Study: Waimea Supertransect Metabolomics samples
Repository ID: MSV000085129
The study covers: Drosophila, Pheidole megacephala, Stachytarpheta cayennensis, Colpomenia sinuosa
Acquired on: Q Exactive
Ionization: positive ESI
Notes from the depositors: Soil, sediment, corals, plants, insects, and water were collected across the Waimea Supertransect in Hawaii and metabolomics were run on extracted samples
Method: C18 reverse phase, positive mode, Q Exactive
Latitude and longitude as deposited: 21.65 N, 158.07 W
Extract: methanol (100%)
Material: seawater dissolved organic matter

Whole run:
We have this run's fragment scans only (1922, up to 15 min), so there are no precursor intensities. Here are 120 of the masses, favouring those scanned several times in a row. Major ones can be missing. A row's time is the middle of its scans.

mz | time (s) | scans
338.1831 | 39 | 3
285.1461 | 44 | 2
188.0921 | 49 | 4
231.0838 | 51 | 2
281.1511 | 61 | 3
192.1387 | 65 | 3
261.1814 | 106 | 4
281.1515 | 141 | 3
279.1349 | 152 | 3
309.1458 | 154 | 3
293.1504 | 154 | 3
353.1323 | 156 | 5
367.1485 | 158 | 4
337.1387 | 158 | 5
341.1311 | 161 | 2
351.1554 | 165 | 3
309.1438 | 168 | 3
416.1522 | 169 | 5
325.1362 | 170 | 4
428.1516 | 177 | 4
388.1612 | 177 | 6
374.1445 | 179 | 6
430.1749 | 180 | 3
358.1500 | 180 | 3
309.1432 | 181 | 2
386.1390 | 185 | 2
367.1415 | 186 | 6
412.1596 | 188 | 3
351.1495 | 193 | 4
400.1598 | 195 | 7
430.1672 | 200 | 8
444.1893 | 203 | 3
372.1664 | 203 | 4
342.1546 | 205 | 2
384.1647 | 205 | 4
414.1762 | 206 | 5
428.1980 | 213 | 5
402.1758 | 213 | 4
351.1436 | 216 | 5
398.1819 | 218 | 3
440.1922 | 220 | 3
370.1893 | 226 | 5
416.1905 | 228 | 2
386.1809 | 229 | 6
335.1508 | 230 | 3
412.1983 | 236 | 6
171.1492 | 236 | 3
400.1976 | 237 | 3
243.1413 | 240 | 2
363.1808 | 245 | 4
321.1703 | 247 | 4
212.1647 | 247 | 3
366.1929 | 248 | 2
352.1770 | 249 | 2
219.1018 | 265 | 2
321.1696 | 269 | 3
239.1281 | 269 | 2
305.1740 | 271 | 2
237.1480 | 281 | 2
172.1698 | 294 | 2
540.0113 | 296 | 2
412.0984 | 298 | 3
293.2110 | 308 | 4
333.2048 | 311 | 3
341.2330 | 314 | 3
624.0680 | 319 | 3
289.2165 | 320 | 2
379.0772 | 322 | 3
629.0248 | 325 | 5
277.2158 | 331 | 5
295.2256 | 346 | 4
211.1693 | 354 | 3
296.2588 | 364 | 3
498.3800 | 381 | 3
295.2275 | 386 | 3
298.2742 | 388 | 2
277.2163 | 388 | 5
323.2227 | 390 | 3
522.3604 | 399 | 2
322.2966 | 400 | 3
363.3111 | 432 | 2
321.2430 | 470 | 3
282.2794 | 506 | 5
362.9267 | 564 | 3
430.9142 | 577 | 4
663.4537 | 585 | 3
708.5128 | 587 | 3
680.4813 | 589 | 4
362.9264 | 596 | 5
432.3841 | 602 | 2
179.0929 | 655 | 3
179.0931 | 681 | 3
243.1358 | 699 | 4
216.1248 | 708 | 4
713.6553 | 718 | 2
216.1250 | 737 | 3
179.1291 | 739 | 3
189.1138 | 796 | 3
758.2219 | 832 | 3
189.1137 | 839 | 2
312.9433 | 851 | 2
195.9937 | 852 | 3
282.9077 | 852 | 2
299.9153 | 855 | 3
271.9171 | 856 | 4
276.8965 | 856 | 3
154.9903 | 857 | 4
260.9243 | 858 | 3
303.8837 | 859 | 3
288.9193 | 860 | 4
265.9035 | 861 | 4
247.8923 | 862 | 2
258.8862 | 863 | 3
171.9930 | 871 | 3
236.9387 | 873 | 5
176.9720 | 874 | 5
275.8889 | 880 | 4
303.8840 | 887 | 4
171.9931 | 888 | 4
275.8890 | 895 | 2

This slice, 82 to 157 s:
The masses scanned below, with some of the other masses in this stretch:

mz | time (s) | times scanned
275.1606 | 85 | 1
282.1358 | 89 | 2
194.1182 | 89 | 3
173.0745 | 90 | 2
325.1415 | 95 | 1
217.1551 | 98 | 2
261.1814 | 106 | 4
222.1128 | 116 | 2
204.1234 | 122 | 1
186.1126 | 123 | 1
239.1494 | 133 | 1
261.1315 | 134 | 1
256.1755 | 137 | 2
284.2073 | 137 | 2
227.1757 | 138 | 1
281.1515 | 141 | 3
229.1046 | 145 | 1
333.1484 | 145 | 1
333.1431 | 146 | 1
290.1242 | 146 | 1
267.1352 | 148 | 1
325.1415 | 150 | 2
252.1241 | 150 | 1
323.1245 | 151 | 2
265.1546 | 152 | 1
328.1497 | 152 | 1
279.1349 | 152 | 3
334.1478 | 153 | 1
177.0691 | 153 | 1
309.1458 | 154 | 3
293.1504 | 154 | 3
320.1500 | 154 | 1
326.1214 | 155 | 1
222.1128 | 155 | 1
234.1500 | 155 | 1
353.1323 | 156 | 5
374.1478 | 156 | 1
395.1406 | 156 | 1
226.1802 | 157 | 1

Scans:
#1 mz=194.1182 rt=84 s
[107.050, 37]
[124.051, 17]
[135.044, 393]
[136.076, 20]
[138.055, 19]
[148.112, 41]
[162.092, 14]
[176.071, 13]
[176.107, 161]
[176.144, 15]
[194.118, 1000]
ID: Composition C11H16NO2+; not identified further. Estimated probability 1.00.
Fragment ions:
194.118 = C11H16NO2+ precursor
176.107 = C11H14NO+ (H2O lost)
148.112 = C10H14N+ (CH2O2 lost)
138.055 = C7H8NO2+ (C4H8 lost)
136.076 = C8H10NO+ (C3H6O lost)
135.044 = C8H7O2+ (C3H9N lost)
107.050 = C7H7O+ (C4H9NO lost)

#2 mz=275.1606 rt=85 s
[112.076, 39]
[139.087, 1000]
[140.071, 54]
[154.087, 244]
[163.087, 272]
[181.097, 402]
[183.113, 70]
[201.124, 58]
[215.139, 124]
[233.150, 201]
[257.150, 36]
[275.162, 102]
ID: Composition C12H23N2O5+; not identified further. Estimated probability 0.95.
Fragment ions:
275.162 = C12H23N2O5+ precursor
233.150 = C10H21N2O4+ (C2H2O lost)
215.139 = C10H19N2O3+ (C2H4O2 lost)
201.124 = C9H17N2O3+ (C3H6O2 lost)
183.113 = C9H15N2O2+ (C3H8O3 lost)
181.097 = C9H13N2O2+
163.087 = C9H11N2O+
154.087 = C8H12NO2+
140.071 = C7H10NO2+
139.087 = C7H11N2O+

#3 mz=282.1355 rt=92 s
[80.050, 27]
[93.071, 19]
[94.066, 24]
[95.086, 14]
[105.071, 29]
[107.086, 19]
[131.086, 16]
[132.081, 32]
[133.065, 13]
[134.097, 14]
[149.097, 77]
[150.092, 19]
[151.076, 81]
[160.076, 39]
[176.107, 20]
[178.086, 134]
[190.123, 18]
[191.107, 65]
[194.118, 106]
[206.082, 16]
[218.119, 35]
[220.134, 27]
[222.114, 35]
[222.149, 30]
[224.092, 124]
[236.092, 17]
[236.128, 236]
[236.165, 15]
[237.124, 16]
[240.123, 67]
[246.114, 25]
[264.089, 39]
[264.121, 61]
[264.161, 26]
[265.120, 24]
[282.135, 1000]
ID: C14H20NO5+; most likely C14H19NO5 as [M+H]+. No structure assigned. Estimated probability 0.97.
Fragment ions:
282.135 = C14H20NO5+ precursor
246.114 = C14H16NO3+ (2 H2O lost)
236.128 = C13H18NO3+ (CH2O2 lost)
236.092 = C12H14NO4+ (C2H6O lost)
224.092 = C11H14NO4+ (C3H6O lost)
222.114 = C12H16NO3+ (C2H4O2 lost)
220.134 = C13H18NO2+ (CH2O3 lost)
218.119 = C13H16NO2+ (CH2O2 + H2O lost)
206.082 = C11H12NO3+ (C3H8O2 lost)
194.118 = C11H16NO2+ (C3H4O3 lost)
190.123 = C12H16NO+ (C2H4O4 lost)
178.086 = C10H12NO2+
176.107 = C11H14NO+
160.076 = C10H10NO+
151.076 = C9H11O2+
150.092 = C9H12NO+
149.097 = C10H13O+
134.097 = C9H12N+
133.065 = C9H9O+
132.081 = C9H10N+
131.086 = C10H11+
107.086 = C8H11+
105.071 = C8H9+
95.086 = C7H11+
94.066 = C6H8N+
93.071 = C7H9+
80.050 = C5H6N+

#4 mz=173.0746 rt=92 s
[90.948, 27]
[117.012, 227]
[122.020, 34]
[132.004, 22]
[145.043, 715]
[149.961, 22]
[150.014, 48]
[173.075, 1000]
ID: C7H13N2OS+; most likely C7H12N2OS as [M+H]+. No structure assigned. Estimated probability 0.93.
Fragment ions:
173.075 = C7H13N2OS+ precursor
145.043 = C5H9N2OS+ (C2H4 lost)
117.012 = C3H5N2OS+ (C4H8 lost)

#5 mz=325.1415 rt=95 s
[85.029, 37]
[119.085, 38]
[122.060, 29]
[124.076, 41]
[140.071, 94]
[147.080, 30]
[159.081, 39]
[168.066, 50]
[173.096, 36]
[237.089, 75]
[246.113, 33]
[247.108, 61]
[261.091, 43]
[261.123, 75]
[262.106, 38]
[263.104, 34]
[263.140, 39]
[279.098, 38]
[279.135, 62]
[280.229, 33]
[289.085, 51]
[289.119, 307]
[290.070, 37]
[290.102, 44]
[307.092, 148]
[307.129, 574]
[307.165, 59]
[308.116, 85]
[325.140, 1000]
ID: Composition C15H21N2O6+; not identified further. Estimated probability 0.99.
Fragment ions:
325.140 = C15H21N2O6+ precursor
307.129 = C15H19N2O5+ (H2O lost)
289.119 = C15H17N2O4+ (2 H2O lost)
279.135 = C14H19N2O4+ (CH2O2 lost)
279.098 = C13H15N2O5+ (C2H6O lost)
263.140 = C14H19N2O3+ (CH2O3 lost)
263.104 = C13H15N2O4+ (C2H6O2 lost)
261.123 = C14H17N2O3+ (CH2O2 + H2O lost)
247.108 = C13H15N2O3+ (C2H6O3 lost)
246.113 = C14H16NO3+ (CH5NO3 lost)
237.089 = C11H13N2O4+ (C4H8O2 lost)
173.096 = C12H13O+
168.066 = C8H10NO3+
159.081 = C11H11O+
147.080 = C10H11O+
140.071 = C7H10NO2+
124.076 = C7H10NO+
122.060 = C7H8NO+
119.085 = C9H11+
85.029 = C4H5O2+

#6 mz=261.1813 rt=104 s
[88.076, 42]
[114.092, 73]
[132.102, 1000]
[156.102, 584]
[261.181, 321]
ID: Composition C12H25N2O4+; not identified further. Estimated probability 0.99.
Fragment ions:
261.181 = C12H25N2O4+ precursor
156.102 = C8H14NO2+
132.102 = C6H14NO2+
114.092 = C6H12NO+
88.076 = C4H10NO+

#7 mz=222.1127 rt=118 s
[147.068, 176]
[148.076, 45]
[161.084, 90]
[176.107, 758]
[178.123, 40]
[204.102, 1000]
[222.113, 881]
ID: C12H16NO3+; most likely C12H15NO3 as [M+H]+. No structure assigned. Estimated probability 0.92.
Fragment ions:
222.113 = C12H16NO3+ precursor
204.102 = C12H14NO2+ (H2O lost)
176.107 = C11H14NO+ (CH2O2 lost)
148.076 = C9H10NO+ (C3H6O2 lost)
147.068 = C9H9NO+•

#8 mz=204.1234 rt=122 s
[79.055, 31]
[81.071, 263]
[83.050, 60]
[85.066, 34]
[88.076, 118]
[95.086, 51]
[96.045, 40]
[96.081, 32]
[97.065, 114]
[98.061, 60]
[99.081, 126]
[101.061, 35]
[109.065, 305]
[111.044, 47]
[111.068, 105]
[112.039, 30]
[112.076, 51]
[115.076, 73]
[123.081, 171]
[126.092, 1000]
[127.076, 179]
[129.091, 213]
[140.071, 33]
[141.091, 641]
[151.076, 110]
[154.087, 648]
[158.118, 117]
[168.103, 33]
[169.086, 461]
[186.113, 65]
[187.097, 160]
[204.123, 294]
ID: Composition C9H18NO4+; not identified further. Estimated probability 1.00.
Fragment ions:
204.123 = C9H18NO4+ precursor
187.097 = C9H15O4+ (NH3 lost)
186.113 = C9H16NO3+ (H2O lost)
169.086 = C9H13O3+ (H2O + NH3 lost)
158.118 = C8H16NO2+ (CH2O2 lost)
154.087 = C8H12NO2+
151.076 = C9H11O2+ (2 H2O + NH3 lost)
141.091 = C8H13O2+ (CH5NO2 lost)
129.091 = C7H13O2+ (C2H5NO2 lost)
127.076 = C7H11O2+ (C2H7NO2 lost)
123.081 = C8H11O+
115.076 = C6H11O2+ (C3H7NO2 lost)
111.044 = C6H7O2+
109.065 = C7H9O+
99.081 = C6H11O+
97.065 = C6H9O+
95.086 = C7H11+
83.050 = C5H7O+
81.071 = C6H9+

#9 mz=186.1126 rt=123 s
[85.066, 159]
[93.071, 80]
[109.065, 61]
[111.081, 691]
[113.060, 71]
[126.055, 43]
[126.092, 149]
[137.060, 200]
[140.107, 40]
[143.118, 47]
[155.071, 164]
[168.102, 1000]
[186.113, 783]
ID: Composition C9H16NO3+; not identified further. Estimated probability 1.00.
Fragment ions:
186.113 = C9H16NO3+ precursor
168.102 = C9H14NO2+ (H2O lost)
155.071 = C8H11O3+ (CH5N lost)
140.107 = C8H14NO+ (CH2O2 lost)
137.060 = C8H9O2+
126.092 = C7H12NO+ (C2H4O2 lost)
126.055 = C6H8NO2+ (C3H8O lost)
113.060 = C6H9O2+ (C3H7NO lost)
111.081 = C7H11O+ (C2H5NO2 lost)
109.065 = C7H9O+ (C2H7NO2 lost)
93.071 = C7H9+ (C2H7NO3 lost)
85.066 = C5H9O+

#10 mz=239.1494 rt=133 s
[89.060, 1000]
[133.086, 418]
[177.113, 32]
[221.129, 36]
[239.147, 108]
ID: Composition C10H23O6+; not identified further. May be an in-source fragment. Estimated probability 1.00.
Fragment ions:
133.086 = C6H13O3+
89.060 = C4H9O2+

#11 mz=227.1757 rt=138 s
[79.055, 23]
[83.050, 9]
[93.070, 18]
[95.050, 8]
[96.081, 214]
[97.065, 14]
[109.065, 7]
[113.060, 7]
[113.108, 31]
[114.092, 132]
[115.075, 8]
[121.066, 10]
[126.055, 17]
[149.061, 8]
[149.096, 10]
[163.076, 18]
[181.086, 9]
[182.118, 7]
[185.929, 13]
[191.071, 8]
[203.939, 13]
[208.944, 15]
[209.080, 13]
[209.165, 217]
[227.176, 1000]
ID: Composition C12H23N2O2+; not identified further. Estimated probability 1.00.
Fragment ions:
227.176 = C12H23N2O2+ precursor
209.165 = C12H21N2O+ (H2O lost)
149.096 = C10H13O+
126.055 = C6H8NO2+
121.066 = C8H9O+
114.092 = C6H12NO+
113.108 = C6H13N2+
97.065 = C6H9O+
96.081 = C6H10N+
93.070 = C7H9+
83.050 = C5H7O+
79.055 = C6H7+

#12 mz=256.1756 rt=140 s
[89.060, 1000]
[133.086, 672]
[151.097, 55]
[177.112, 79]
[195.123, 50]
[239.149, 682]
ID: Best structure, with high confidence: pentaethylene glycol, OCCOCCOCCOCCOCCO (C10H22O6, [M+NH4]+). Estimated probability 0.91. Class: Organooxygen compounds.
Fragment ions:
239.149 = C10H23O6+ (NH3 lost)
195.123 = C8H19O5+ (piece *OCCOCCOCCOCCO)
177.112 = C8H17O4+ (piece *CCOCCOCCOCCO)
151.097 = C6H15O4+ (piece *OCCOCCOCCO)
133.086 = C6H13O3+ (piece *CCOCCOCCO)
89.060 = C4H9O2+ (piece *CCOCCO)
Ranked candidates for C10H22O6 [M+NH4]+:
pentaethylene glycol, OCCOCCOCCOCCOCCO (0.91)
other (0.09)

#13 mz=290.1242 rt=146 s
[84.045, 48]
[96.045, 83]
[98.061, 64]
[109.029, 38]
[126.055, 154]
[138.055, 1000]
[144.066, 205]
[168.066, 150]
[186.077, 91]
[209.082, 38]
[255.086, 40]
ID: Composition C12H20NO7+; not identified further. Estimated probability 1.00.
Fragment ions:
255.086 = C12H15O6+ (H2O + NH3 lost)
186.077 = C8H12NO4+
168.066 = C8H10NO3+
144.066 = C6H10NO3+
138.055 = C7H8NO2+
126.055 = C6H8NO2+
98.061 = C5H8NO+
96.045 = C5H6NO+
84.045 = C4H6NO+
Ranked candidates for C12H19NO7 [M+H]+:
C=C(C)C(=O)OC1OC(CO)C(O)C(O)C1NC(C)=O (0.13)
CC(=O)N(C(=O)C1CC1)C1C(O)OC(CO)C(O)C1O (in silico) (0.04)
C=C(C)C(=O)OCC1OC(O)C(NC(C)=O)C(O)C1O (0.03)
other (0.80)

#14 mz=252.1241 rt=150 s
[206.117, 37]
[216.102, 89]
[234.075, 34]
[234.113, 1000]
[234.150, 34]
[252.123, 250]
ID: C13H18NO4+; most likely C13H17NO4 as [M+H]+. No structure assigned. Estimated probability 0.92.
Fragment ions:
252.123 = C13H18NO4+ precursor
234.113 = C13H16NO3+ (H2O lost)
216.102 = C13H14NO2+ (2 H2O lost)

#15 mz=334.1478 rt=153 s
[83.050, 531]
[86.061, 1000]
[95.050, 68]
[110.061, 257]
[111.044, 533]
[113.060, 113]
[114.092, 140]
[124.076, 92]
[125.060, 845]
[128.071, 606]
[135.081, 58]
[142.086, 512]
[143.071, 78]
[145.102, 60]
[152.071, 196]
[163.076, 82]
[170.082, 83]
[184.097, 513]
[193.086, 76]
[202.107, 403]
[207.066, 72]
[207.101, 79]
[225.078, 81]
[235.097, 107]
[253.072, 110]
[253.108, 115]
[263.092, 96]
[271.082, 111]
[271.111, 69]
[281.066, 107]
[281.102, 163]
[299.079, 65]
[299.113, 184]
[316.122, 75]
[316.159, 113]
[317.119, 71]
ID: Composition C14H24NO8+; not identified further. Estimated probability 0.91.
Fragment ions:
299.113 = C14H19O7+ (H2O + NH3 lost)
281.102 = C14H17O6+ (2 H2O + NH3 lost)
271.082 = C12H15O7+
263.092 = C14H15O5+
253.108 = C13H17O5+
253.072 = C12H13O6+
235.097 = C13H15O4+
207.066 = C11H11O4+
202.107 = C9H16NO4+
193.086 = C11H13O3+
184.097 = C9H14NO3+
170.082 = C8H12NO3+
163.076 = C10H11O2+
152.071 = C8H10NO2+
145.102 = C11H13+
143.071 = C7H11O3+
135.081 = C9H11O+
125.060 = C7H9O2+
113.060 = C6H9O2+
111.044 = C6H7O2+
95.050 = C6H7O+
83.050 = C5H7O+

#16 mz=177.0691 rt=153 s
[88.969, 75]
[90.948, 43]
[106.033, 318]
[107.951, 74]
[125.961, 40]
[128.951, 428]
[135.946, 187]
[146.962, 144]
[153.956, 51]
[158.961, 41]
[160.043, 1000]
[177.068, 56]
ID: Best ion formula, uncertain: C6H13N2O2S+. The call may need more than this one scan. Estimated probability 0.80.
Fragment ions:
177.068 = C6H13N2O2S+ precursor
160.043 = C6H10NO2S+ (NH3 lost)
106.033 = C3H8NOS+ (C3H5NO lost)
88.969 = C2HO2S+ (C4H12N2 lost)

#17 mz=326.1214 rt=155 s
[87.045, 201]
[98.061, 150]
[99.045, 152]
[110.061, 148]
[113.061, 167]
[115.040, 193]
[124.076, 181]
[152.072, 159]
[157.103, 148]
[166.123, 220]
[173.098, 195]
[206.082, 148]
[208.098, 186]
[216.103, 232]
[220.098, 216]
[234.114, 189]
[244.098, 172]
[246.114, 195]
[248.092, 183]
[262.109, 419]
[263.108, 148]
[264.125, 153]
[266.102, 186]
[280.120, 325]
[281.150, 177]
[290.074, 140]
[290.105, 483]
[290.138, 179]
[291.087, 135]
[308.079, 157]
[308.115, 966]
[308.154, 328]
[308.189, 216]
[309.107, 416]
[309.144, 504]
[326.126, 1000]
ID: Best ion formula, uncertain: C13H21NNaO7+. Another ion of the same compound would help confirm this.

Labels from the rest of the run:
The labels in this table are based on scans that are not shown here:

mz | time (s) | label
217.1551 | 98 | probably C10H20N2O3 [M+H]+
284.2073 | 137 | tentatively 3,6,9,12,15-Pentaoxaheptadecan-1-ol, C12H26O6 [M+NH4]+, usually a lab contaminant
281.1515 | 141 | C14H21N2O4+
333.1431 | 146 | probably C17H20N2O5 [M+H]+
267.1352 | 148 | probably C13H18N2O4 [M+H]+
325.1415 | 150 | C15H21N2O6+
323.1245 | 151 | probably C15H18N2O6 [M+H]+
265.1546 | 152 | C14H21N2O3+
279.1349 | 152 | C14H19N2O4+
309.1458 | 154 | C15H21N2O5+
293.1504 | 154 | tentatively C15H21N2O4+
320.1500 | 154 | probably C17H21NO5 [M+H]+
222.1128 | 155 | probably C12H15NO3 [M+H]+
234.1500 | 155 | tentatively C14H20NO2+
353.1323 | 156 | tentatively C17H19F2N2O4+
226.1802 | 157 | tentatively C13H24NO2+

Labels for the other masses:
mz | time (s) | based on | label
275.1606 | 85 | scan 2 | C12H23N2O5+
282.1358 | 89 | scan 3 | probably C14H19NO5 [M+H]+
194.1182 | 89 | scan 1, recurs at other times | C11H16NO2+ (perhaps background, or a peak's tail)
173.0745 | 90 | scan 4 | probably C7H12N2OS [M+H]+
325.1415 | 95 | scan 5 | C15H21N2O6+
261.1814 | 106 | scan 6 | C12H25N2O4+
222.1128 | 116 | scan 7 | probably C12H15NO3 [M+H]+
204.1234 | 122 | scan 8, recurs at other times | C9H18NO4+ (perhaps background, or a peak's tail)
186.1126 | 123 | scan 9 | C9H16NO3+
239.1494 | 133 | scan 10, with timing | probably [M+H]+ of the molecule that gives 256.1755 (pentaethylene glycol), usually a lab contaminant
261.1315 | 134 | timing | probably [M+Na]+ of the molecule that gives 256.1755 (pentaethylene glycol), usually a lab contaminant
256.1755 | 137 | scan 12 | pentaethylene glycol, C10H22O6 [M+NH4]+, usually a lab contaminant
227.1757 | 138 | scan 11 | C12H23N2O2+
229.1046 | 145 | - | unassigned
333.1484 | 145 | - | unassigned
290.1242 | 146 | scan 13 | C12H20NO7+
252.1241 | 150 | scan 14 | probably C13H17NO4 [M+H]+
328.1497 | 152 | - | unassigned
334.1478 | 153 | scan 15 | C14H24NO8+
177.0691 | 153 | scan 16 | tentatively C6H13N2O2S+
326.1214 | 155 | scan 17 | tentatively C13H21NNaO7+
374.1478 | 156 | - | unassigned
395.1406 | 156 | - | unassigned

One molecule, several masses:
- At 137 s, 3 masses probably come from one molecule, pentaethylene glycol (C10H22O6), usually a lab contaminant: 256.1755 [M+NH4]+, 239.1494 [M+H]+ and 261.1315 [M+Na]+.